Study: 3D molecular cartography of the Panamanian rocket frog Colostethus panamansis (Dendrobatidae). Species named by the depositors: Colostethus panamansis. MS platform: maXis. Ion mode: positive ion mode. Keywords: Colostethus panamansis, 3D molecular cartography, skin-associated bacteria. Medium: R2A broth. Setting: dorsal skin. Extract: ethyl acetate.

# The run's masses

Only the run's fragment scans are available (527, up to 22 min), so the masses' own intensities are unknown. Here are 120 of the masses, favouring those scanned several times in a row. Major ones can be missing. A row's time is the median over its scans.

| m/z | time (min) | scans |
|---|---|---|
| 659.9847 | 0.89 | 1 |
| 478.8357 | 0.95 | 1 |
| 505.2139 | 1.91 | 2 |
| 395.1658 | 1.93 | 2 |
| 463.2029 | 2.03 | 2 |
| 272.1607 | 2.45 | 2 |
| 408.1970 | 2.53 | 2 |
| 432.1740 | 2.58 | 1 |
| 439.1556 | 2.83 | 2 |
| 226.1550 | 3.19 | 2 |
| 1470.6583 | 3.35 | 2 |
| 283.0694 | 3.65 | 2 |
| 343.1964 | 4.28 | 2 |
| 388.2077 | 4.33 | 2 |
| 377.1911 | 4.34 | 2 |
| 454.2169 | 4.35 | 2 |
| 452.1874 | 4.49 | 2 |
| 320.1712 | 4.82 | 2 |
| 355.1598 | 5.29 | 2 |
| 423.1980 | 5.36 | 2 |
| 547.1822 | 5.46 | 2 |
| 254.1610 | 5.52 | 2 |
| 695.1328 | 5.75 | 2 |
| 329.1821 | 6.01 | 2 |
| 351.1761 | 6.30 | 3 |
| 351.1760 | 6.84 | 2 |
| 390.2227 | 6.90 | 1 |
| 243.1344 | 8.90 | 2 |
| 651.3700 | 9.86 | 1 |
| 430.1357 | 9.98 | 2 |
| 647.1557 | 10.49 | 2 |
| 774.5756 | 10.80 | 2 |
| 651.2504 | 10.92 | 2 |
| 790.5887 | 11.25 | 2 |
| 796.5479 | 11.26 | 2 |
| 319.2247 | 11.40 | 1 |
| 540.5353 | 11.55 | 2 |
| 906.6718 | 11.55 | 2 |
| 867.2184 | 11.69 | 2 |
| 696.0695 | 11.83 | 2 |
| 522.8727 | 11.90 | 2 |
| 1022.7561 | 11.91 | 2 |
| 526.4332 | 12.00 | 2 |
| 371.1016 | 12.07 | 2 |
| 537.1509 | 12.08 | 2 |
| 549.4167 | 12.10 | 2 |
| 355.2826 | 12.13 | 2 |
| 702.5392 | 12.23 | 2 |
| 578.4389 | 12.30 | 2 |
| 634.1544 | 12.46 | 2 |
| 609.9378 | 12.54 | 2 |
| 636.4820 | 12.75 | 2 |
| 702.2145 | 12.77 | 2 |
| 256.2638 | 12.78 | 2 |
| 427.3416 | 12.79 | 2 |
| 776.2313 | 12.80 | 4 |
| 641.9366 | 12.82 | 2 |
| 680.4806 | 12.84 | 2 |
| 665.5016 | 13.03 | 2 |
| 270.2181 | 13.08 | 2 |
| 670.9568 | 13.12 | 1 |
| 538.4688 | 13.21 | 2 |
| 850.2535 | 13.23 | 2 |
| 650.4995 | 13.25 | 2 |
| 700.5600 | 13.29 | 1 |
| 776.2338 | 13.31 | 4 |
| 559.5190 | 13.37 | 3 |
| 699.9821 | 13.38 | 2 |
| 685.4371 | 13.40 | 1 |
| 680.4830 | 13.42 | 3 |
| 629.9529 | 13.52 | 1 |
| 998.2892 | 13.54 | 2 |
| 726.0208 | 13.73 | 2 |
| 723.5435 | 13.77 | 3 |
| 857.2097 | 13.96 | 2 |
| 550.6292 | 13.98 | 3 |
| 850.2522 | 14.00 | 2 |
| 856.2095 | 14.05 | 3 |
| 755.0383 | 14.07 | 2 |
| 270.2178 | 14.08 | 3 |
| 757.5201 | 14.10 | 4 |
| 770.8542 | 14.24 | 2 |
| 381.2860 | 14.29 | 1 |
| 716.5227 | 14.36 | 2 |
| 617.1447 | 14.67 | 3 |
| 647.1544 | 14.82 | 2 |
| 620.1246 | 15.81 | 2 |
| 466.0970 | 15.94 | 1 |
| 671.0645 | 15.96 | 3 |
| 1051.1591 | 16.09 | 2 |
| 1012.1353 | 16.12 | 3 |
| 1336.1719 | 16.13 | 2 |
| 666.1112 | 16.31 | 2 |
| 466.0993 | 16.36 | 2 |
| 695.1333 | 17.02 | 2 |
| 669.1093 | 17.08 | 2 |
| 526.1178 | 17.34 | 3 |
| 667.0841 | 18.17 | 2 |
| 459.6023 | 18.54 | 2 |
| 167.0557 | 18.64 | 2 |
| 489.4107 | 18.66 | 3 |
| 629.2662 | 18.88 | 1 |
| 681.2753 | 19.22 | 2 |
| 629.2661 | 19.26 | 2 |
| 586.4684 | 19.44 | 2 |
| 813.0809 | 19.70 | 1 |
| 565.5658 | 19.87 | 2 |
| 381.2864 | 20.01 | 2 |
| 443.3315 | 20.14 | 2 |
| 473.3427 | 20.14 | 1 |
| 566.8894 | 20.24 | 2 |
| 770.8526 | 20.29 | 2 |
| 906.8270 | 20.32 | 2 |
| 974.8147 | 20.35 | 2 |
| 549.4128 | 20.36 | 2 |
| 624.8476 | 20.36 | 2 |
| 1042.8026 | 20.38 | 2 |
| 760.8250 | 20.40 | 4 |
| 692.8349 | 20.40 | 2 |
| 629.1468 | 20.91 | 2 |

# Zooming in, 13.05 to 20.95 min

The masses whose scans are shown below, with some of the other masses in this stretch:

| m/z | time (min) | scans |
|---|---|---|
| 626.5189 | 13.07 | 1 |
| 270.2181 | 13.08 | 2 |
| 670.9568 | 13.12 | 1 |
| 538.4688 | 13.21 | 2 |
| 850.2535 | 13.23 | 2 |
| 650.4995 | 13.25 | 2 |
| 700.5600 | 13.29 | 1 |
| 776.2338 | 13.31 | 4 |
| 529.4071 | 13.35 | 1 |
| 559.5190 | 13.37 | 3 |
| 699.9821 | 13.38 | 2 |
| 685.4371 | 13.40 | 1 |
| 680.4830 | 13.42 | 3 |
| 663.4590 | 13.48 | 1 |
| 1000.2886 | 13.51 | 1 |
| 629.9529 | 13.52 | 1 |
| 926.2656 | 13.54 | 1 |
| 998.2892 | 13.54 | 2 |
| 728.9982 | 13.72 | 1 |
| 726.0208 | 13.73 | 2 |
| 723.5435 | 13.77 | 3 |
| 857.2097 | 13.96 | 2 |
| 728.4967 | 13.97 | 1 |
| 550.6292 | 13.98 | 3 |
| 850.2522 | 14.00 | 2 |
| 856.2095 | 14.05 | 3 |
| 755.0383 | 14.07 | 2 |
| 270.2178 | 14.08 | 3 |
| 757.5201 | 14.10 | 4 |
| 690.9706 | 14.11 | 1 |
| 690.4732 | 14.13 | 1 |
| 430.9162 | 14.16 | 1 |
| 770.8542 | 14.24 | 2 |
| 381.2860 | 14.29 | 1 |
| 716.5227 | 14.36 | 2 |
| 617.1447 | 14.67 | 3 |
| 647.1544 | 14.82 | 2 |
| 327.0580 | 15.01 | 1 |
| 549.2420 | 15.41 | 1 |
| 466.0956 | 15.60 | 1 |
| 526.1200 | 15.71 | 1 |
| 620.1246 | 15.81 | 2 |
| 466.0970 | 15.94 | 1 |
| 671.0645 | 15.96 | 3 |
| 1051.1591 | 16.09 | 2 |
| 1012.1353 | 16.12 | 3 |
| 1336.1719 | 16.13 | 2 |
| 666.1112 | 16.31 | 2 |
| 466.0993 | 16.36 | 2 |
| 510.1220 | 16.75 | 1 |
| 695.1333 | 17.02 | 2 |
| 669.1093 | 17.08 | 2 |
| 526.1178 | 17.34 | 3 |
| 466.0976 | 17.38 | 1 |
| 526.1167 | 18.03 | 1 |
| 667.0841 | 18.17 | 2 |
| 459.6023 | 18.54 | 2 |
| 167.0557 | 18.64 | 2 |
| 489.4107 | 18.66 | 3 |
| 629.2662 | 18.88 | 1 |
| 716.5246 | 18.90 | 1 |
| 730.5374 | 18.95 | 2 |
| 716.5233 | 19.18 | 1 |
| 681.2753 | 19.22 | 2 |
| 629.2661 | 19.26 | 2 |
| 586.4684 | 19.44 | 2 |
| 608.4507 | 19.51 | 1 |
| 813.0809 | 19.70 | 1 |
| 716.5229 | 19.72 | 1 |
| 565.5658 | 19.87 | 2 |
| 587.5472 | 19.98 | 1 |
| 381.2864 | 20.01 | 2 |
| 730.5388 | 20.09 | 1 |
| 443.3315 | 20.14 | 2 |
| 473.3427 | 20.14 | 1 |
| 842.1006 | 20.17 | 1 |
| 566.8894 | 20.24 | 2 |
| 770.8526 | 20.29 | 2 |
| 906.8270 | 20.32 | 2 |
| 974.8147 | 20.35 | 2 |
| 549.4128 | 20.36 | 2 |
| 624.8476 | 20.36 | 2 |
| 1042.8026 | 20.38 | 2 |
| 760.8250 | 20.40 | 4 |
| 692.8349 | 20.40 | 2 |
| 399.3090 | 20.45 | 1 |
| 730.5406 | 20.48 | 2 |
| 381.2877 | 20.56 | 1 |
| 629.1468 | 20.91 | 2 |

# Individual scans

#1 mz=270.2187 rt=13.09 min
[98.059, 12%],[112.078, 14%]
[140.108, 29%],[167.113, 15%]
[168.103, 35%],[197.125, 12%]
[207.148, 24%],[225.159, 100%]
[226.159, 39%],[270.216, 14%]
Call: Best ion formula, uncertain: C14H28N3O2+. This scan alone may not settle the call. Confidence 0.85.
Peak assignments: m/z 98.059 C5H8NO+; m/z 140.108 C8H14NO+; m/z 168.103 C9H14NO2+; m/z 207.148 C12H19N2O+; m/z 225.159 C12H21N2O2+ (C2H7N lost); m/z 270.216 C14H28N3O2+ precursor

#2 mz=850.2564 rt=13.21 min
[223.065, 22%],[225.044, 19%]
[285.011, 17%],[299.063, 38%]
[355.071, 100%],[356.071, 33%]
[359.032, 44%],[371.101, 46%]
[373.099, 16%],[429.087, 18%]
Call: Likely siloxane background ion. Confidence 0.95.

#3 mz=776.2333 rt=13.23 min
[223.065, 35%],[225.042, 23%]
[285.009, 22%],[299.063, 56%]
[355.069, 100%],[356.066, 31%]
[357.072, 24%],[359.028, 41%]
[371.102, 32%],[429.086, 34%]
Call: Likely siloxane background ion. Confidence 0.95.

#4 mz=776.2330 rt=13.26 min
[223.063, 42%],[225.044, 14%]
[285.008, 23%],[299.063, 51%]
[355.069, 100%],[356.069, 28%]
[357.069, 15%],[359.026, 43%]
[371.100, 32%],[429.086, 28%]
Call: Likely siloxane background ion. Confidence 0.95.

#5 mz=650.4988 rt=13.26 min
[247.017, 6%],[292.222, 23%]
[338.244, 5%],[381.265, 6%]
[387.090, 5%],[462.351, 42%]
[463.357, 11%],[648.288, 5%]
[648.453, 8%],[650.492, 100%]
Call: Candidate ion formulas, none certain: C38H68NO7+, score 0.26. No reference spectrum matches.

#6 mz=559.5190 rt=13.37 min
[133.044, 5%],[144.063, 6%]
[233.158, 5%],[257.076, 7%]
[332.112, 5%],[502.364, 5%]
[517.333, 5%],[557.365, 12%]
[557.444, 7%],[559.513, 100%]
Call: Best ion formula, uncertain: C34H68N2NaO2+. This ion alone may not settle the call.

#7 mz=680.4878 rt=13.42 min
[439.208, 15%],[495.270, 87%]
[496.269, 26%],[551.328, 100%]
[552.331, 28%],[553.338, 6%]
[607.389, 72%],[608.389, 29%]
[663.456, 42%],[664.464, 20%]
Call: Best ion formula, uncertain: C42H67NO4P+. Confidence 0.86. Likely class: Organic phosphoric acids and derivatives.
Peak assignments: m/z 439.208 C26H32O4P+; m/z 495.270 C30H40O4P+; m/z 551.328 C34H48O4P+; m/z 553.338 C34H50O4P+; m/z 607.389 C38H56O4P+ (C4H11N lost); m/z 608.389 C37H55NO4P+ (C5H12 lost); m/z 663.456 C42H64O4P+ (NH3 lost)

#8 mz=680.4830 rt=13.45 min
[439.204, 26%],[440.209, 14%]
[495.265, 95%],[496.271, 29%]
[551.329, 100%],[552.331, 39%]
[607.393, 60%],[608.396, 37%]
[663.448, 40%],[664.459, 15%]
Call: Likely Tris(2,4-di-tert-butylphenyl)phosphate, CC(C)(C)c1ccc(OP(=O)(Oc2ccc(C(C)(C)C)cc2C(C)(C)C)Oc2ccc(C(C)(C)C)cc2C(C)(C)C)c(C(C)(C)C)c1 (C42H63O4P, [M+NH4]+). Confidence 0.79. Likely class: Organic phosphoric acids and derivatives.
Candidates for C42H63O4P [M+NH4]+, with the chance of each: Tris(2,4-di-tert-butylphenyl)phosphate, CC(C)(C)c1ccc(OP(=O)(Oc2ccc(C(C)(C)C)cc2C(C)(C)C)Oc2ccc(C(C)(C)C)cc2C(C)(C)C)c(C(C)(C)C)c1: 79%; not listed: 21%
Peak assignments: m/z 439.204 C26H32O4P+; m/z 495.265 C30H40O4P+; m/z 551.329 C34H48O4P+; m/z 607.393 C38H56O4P+ (C4H11N lost); m/z 663.448 C42H64O4P+ (NH3 lost)

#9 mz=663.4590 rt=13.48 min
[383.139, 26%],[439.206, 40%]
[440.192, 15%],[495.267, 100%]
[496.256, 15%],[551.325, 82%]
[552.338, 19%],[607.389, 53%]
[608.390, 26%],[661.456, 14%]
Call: Appears at about the same time as scan 8, and the two masses fit one molecule, C42H63O4P, as [M+NH4]+ there and [M+H]+ here. Tentatively Tris(2,4-di-tert-butylphenyl)phosphate, CC(C)(C)c1ccc(OP(=O)(Oc2ccc(C(C)(C)C)cc2C(C)(C)C)Oc2ccc(C(C)(C)C)cc2C(C)(C)C)c(C(C)(C)C)c1 or a related isomer (C42H63O4P, [M+H]+). Confidence 0.57. Likely class: Organic phosphoric acids and derivatives.
Candidates for C42H63O4P [M+H]+, with the chance of each: Tris(2,4-di-tert-butylphenyl)phosphate, CC(C)(C)c1ccc(OP(=O)(Oc2ccc(C(C)(C)C)cc2C(C)(C)C)Oc2ccc(C(C)(C)C)cc2C(C)(C)C)c(C(C)(C)C)c1: 43%; tris(2,6-ditert-butylphenyl) phosphate, CC(C)(C)c1cccc(C(C)(C)C)c1OP(=O)(Oc1c(C(C)(C)C)cccc1C(C)(C)C)Oc1c(C(C)(C)C)cccc1C(C)(C)C: 4%; tris(2,5-ditert-butylphenyl) phosphate, CC(C)(C)c1ccc(C(C)(C)C)c(OP(=O)(Oc2cc(C(C)(C)C)ccc2C(C)(C)C)Oc2cc(C(C)(C)C)ccc2C(C)(C)C)c1: 3%; not listed: 50%
Peak assignments: m/z 383.139 C22H24O4P+; m/z 439.206 C26H32O4P+; m/z 495.267 C30H40O4P+; m/z 551.325 C34H48O4P+; m/z 607.389 C38H56O4P+ (C4H8 lost)

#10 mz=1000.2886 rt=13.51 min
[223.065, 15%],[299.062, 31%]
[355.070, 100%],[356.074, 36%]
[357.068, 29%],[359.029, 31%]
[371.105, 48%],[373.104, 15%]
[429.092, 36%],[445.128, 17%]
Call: Likely siloxane background ion. Confidence 0.95.

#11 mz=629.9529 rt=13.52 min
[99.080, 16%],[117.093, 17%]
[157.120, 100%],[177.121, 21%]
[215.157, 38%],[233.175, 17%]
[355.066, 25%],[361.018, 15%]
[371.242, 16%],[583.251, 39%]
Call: Fragments with one fitting formula: 117.093 C6H13O2+. Formula: undetermined. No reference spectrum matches.

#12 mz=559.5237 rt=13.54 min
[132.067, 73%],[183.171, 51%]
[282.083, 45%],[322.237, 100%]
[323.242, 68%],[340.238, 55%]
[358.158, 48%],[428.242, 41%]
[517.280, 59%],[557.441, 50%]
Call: Ion formula C34H68N2NaO2+; adduct and structure open. This ion alone may not settle the call.

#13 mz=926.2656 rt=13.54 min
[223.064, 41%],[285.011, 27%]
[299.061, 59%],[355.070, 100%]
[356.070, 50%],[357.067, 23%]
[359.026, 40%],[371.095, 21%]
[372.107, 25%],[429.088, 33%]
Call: Likely siloxane background ion. Confidence 0.95.

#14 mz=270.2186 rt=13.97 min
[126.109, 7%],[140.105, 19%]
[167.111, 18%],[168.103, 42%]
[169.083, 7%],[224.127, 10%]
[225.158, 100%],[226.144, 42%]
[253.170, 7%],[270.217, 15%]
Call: Ion C14H28N3O2+, likely [M+H]+ of C14H27N3O2; structure open. This scan alone may not settle the call. Confidence 0.81.
Peak assignments: m/z 168.103 C9H14NO2+; m/z 225.158 C12H21N2O2+ (C2H7N lost); m/z 270.217 C14H28N3O2+ precursor

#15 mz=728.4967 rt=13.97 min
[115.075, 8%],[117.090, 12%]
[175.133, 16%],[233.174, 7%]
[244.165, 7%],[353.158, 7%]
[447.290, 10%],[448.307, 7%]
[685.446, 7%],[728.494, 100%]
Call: Candidate ion formulas, none certain: C39H70NO11+, score 0.15. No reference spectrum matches.

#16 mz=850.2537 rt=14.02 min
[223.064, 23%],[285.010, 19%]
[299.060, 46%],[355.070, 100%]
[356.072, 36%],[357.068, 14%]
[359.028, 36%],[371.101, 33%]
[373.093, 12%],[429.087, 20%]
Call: Likely siloxane background ion. Confidence 0.95.

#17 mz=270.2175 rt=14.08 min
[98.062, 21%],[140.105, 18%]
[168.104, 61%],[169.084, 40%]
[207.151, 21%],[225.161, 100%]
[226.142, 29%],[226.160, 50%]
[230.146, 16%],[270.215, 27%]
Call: Best ion formula, uncertain: C14H28N3O2+. Confidence 0.51.
Peak assignments: m/z 98.062 C5H8NO+; m/z 140.105 C8H14NO+; m/z 168.104 C9H14NO2+; m/z 207.151 C12H19N2O+; m/z 225.161 C12H21N2O2+ (C2H7N lost); m/z 270.215 C14H28N3O2+ precursor

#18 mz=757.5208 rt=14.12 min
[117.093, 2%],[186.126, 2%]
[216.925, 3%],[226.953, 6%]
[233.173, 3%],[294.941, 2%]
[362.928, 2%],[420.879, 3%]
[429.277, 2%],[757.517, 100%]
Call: Formula: undetermined. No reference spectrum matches.

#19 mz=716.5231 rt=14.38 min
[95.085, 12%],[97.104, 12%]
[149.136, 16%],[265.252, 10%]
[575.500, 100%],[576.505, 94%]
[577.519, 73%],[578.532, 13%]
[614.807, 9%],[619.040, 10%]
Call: Level 3: PE 34:2 | C39H74NO8P | [M+H]+. Only the total of carbons and double bonds is known.
Peak assignments: m/z 95.085 C7H11+; m/z 265.252 C18H33O+; m/z 575.500 C37H67O4+; m/z 577.519 C37H69O4+

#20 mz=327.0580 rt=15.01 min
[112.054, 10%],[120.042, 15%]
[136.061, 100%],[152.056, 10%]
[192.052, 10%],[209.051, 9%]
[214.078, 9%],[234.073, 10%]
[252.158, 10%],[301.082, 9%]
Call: Candidate ion formulas, none certain: C12H15N4O3S2+, score 0.10. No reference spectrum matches.

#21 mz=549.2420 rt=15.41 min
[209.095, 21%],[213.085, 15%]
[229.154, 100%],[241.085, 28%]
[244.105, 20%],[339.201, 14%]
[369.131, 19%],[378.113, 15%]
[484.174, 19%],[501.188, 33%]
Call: Formula: undetermined. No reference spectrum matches.

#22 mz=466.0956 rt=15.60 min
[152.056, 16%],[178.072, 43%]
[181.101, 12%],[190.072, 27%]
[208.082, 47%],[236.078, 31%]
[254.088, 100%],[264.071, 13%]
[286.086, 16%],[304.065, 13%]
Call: Best ion formula, uncertain: C14H21N5O11P+. This scan alone may not settle the call. Confidence 0.73.
Candidates for C14H20N5O11P [M+H]+, with the chance of each: O=C(O)C(CCO)Nc1nc2c(ncn2C2OC(COP(=O)(O)O)C(O)C2O)c(=O)[nH]1: 13%; CC(Nc1nc2c(ncn2C2OC(COP(=O)(O)O)C(O)C2O)c(=O)[nH]1)C(O)C(=O)O (in silico): 4%; not listed: 83%

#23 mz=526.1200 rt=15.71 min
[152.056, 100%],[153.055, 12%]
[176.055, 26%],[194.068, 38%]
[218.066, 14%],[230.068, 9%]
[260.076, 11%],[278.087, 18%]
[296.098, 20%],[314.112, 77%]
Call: Ion C16H25N5O13P+, likely [M+H]+ of C16H24N5O13P; structure open. Confidence 0.80. Likely class: Purine nucleotides.

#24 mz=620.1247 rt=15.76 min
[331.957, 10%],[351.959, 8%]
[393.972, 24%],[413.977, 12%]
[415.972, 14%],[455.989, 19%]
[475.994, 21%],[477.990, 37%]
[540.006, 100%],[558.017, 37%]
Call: Likely inorganic or metal-containing ion. Confidence 0.80.

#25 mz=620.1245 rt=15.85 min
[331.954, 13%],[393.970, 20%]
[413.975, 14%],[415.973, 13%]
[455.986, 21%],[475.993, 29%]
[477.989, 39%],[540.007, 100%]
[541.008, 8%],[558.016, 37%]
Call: Likely inorganic or metal-containing ion. Confidence 0.80.

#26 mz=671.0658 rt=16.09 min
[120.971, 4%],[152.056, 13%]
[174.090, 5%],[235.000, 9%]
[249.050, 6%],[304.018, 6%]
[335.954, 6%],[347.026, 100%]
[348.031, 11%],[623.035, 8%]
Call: Formula: undetermined. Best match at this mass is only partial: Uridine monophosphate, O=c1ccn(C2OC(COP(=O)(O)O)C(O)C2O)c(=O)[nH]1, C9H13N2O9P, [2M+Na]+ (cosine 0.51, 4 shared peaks).

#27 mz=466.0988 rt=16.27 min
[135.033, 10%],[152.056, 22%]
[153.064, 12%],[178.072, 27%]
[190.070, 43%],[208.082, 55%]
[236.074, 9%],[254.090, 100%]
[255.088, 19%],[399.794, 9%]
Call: Best ion formula, uncertain: C14H21N5O11P+. This scan alone may not settle the call. Confidence 0.72.
Candidates for C14H20N5O11P [M+H]+, with the chance of each: O=C(O)C(CCO)Nc1nc2c(ncn2C2OC(COP(=O)(O)O)C(O)C2O)c(=O)[nH]1: 13%; CC(Nc1nc2c(ncn2C2OC(COP(=O)(O)O)C(O)C2O)c(=O)[nH]1)C(O)C(=O)O (in silico): 4%; not listed: 83%

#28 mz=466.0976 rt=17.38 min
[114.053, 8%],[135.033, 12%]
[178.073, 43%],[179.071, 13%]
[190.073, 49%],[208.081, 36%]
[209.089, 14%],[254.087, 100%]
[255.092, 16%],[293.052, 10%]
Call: Ion C14H21N5O11P+, likely [M+H]+ of C14H20N5O11P; structure open. Confidence 0.82. Likely class: Purine nucleotides.
Candidates for C14H20N5O11P [M+H]+, with the chance of each: O=C(O)C(CCO)Nc1nc2c(ncn2C2OC(COP(=O)(O)O)C(O)C2O)c(=O)[nH]1: 19%; CC(Nc1nc2c(ncn2C2OC(COP(=O)(O)O)C(O)C2O)c(=O)[nH]1)C(O)C(=O)O (in silico): 7%; not listed: 74%
Peak assignments: m/z 209.089 C5H13N4O5+

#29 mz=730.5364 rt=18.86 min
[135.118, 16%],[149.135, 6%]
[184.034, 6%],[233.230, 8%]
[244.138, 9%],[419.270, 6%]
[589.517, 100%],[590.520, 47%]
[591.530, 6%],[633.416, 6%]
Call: PE 35:2, C40H76NO8P, [M+H]+; phosphatidylethanolamine by its class-specific fragments.
Peak assignments: m/z 135.118 C10H15+; m/z 589.517 C38H69O4+

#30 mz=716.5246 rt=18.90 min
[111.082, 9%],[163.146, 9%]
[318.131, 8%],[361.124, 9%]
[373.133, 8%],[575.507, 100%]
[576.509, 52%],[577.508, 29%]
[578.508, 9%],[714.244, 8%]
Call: Lipid: PE 34:2 (C39H74NO8P, [M+H]+).
Peak assignments: m/z 111.082 C7H11O+; m/z 575.507 C37H67O4+; m/z 576.509 C33H71NO4P+

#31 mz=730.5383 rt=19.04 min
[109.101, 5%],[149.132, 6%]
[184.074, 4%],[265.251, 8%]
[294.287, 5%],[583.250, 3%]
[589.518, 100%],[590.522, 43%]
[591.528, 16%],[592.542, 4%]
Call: phosphatidylethanolamine; PE 35:2; C40H76NO8P; [M+H]+.
Peak assignments: m/z 109.101 C8H13+; m/z 149.132 C11H17+; m/z 265.251 C18H33O+; m/z 589.518 C38H69O4+

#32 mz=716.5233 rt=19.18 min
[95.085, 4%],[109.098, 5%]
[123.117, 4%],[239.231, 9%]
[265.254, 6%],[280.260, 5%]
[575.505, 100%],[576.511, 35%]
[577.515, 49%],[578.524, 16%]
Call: [M+H]+ of PE 34:2, C39H74NO8P (rule-based lipid annotation).
Peak assignments: m/z 95.085 C7H11+; m/z 265.254 C18H33O+; m/z 575.505 C37H67O4+

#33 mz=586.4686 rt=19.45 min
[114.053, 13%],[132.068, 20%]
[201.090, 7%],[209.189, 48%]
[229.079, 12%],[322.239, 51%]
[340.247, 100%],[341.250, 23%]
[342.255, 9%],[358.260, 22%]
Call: Ion C33H64NO7+, likely [M+H]+ of C33H63NO7; structure open. Confidence 0.93.
Peak assignments: m/z 114.053 C5H8NO2+; m/z 201.090 C13H13O2+; m/z 209.189 C14H25O+; m/z 322.239 C19H32NO3+; m/z 340.247 C19H34NO4+; m/z 358.260 C19H36NO5+

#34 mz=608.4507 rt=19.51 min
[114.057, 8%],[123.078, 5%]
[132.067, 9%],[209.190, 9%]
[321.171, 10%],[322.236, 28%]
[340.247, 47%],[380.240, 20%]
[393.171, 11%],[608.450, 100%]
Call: Comes out with scan 33, and the two masses fit one molecule, C33H63NO7, as [M+H]+ there and [M+Na]+ here. So this ion is probably C33H63NNaO7+.
Peak assignments: m/z 114.057 C5H8NO2+; m/z 123.078 C6H12NaO+; m/z 132.067 C5H10NO3+; m/z 380.240 C19H35NNaO5+; m/z 608.450 C33H63NNaO7+ precursor

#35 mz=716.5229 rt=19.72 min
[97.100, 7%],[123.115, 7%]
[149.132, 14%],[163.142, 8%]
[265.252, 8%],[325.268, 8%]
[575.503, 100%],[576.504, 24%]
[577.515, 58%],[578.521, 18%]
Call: Fragments are those of a phosphatidylethanolamine. Mass fits PE 34:2, C39H74NO8P, as [M+H]+.
Peak assignments: m/z 97.100 C7H13+; m/z 123.115 C9H15+; m/z 149.132 C11H17+; m/z 265.252 C18H33O+; m/z 575.503 C37H67O4+

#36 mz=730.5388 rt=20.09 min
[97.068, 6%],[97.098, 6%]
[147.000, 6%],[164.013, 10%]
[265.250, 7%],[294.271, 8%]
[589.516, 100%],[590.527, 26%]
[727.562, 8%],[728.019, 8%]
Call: Level 3: PE 35:2 | C40H76NO8P | [M+H]+.
Peak assignments: m/z 265.250 C18H33O+; m/z 589.516 C38H69O4+; m/z 590.527 C34H73NO4P+

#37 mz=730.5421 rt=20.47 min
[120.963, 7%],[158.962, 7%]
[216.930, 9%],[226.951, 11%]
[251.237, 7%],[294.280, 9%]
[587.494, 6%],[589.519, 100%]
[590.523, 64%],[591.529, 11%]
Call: Level 3: PE 35:2 | C40H76NO8P | [M+H]+.
Peak assignments: m/z 251.237 C17H31O+; m/z 294.280 C19H36NO+; m/z 589.519 C38H69O4+; m/z 590.523 C34H73NO4P+

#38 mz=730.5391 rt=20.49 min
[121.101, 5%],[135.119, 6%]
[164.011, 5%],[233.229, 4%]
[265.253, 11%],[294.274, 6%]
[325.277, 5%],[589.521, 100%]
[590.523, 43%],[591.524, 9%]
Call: Lipid: PE 35:2 (C40H76NO8P, [M+H]+). Only the total of carbons and double bonds is known.
Peak assignments: m/z 121.101 C9H13+; m/z 164.011 C4H7NO4P+; m/z 233.229 C17H29+; m/z 265.253 C18H33O+; m/z 589.521 C38H69O4+

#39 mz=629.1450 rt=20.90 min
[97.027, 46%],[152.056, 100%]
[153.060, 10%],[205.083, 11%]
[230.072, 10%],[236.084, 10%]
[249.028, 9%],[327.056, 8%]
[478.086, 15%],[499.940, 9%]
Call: Best ion formula, uncertain: C20H26N10O12P+. Confidence 0.57.

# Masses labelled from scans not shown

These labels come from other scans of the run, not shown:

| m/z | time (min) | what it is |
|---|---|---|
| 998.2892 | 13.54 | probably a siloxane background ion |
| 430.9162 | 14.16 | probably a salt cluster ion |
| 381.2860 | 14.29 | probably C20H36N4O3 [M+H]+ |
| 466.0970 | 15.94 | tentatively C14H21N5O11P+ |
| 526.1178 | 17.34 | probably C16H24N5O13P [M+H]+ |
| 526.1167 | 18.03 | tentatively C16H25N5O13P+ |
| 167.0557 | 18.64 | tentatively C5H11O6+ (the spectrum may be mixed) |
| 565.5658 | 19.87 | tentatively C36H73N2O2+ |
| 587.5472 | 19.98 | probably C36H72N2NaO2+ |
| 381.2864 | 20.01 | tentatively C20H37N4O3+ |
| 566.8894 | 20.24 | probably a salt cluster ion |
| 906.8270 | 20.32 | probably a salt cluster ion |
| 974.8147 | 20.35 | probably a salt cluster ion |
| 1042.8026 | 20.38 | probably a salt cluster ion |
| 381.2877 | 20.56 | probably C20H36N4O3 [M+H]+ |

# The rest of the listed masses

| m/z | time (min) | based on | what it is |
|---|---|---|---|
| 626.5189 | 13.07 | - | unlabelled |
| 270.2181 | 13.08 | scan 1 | tentatively C14H28N3O2+ |
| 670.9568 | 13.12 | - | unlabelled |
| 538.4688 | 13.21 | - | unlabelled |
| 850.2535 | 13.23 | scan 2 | probably a siloxane background ion |
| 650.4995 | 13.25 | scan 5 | unlabelled |
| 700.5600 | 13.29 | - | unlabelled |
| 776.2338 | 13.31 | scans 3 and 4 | probably a siloxane background ion |
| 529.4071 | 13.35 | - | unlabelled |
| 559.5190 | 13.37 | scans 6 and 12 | tentatively C34H68N2NaO2+ |
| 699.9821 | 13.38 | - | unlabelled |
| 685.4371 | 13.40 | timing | probably [M+Na]+ of the molecule that gives 680.4830 (likely Tris(2,4-di-tert-butylphenyl)phosphate), usually a lab contaminant |
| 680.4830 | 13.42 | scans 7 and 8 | likely Tris(2,4-di-tert-butylphenyl)phosphate, C42H63O4P [M+NH4]+, usually a lab contaminant |
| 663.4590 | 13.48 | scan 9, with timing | probably [M+H]+ of the molecule that gives 680.4830 (likely Tris(2,4-di-tert-butylphenyl)phosphate), usually a lab contaminant |
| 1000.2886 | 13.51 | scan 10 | probably a siloxane background ion |
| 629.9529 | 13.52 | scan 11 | unlabelled |
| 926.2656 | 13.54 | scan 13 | probably a siloxane background ion |
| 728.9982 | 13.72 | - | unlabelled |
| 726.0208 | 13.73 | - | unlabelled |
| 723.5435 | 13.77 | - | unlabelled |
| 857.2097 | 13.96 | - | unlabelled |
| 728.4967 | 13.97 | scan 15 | unlabelled |
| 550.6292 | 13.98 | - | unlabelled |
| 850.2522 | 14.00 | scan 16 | probably a siloxane background ion |
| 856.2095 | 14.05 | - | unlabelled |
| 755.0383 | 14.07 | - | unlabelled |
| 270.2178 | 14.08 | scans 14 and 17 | probably C14H27N3O2 [M+H]+ |
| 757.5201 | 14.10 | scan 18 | unlabelled |
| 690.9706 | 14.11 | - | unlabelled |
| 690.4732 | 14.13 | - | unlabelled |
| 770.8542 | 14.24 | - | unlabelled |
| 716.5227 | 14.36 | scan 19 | PE 34:2, C39H74NO8P [M+H]+ |
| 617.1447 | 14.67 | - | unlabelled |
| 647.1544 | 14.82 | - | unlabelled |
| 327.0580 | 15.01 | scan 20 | unlabelled |
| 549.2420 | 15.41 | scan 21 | unlabelled |
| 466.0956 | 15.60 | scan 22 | tentatively C14H21N5O11P+ |
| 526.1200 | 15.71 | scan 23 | probably C16H24N5O13P [M+H]+ |
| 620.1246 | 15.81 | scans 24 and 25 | probably an inorganic or metal-containing ion |
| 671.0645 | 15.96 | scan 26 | unlabelled |
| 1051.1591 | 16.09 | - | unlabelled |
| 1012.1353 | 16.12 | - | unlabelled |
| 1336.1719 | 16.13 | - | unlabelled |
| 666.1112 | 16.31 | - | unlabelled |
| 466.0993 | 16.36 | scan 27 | tentatively C14H21N5O11P+ |
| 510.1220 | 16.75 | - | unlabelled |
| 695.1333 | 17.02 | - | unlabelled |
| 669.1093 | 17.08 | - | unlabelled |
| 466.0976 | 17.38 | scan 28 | probably C14H20N5O11P [M+H]+ |
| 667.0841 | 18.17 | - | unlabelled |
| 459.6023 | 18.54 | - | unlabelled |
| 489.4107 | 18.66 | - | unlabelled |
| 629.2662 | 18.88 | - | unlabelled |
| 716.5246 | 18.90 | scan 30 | PE 34:2, C39H74NO8P [M+H]+ |
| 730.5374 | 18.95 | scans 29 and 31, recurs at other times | PE 35:2, C40H76NO8P [M+H]+ (perhaps background, or a peak's tail) |
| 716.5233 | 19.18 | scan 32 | PE 34:2, C39H74NO8P [M+H]+ |
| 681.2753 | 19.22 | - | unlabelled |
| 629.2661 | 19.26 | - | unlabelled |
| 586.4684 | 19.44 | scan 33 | probably C33H63NO7 [M+H]+ |
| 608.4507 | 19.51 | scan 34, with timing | probably [M+Na]+ of the molecule that gives 586.4684 (C33H63NO7) |
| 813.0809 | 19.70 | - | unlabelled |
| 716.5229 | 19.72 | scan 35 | PE 34:2, C39H74NO8P [M+H]+ |
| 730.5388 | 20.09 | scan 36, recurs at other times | PE 35:2, C40H76NO8P [M+H]+ (perhaps background, or a peak's tail) |
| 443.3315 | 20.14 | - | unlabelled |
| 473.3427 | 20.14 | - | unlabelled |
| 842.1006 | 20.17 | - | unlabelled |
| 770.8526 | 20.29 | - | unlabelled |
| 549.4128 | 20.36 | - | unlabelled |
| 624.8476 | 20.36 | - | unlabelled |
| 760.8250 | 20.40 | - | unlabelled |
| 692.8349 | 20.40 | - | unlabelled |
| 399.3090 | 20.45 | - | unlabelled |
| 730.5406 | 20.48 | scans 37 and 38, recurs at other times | PE 35:2, C40H76NO8P [M+H]+ (perhaps background, or a peak's tail) |
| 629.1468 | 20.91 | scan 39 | tentatively C20H26N10O12P+ |

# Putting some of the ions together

- At 13.42 min, 3 masses probably come from one molecule, likely Tris(2,4-di-tert-butylphenyl)phosphate (C42H63O4P), usually a lab contaminant: 680.4830 [M+NH4]+, 663.4590 [M+H]+ and 685.4371 [M+Na]+.
- At 19.44 min, 2 masses probably come from one molecule, C33H63NO7: 586.4684 [M+H]+ and 608.4507 [M+Na]+.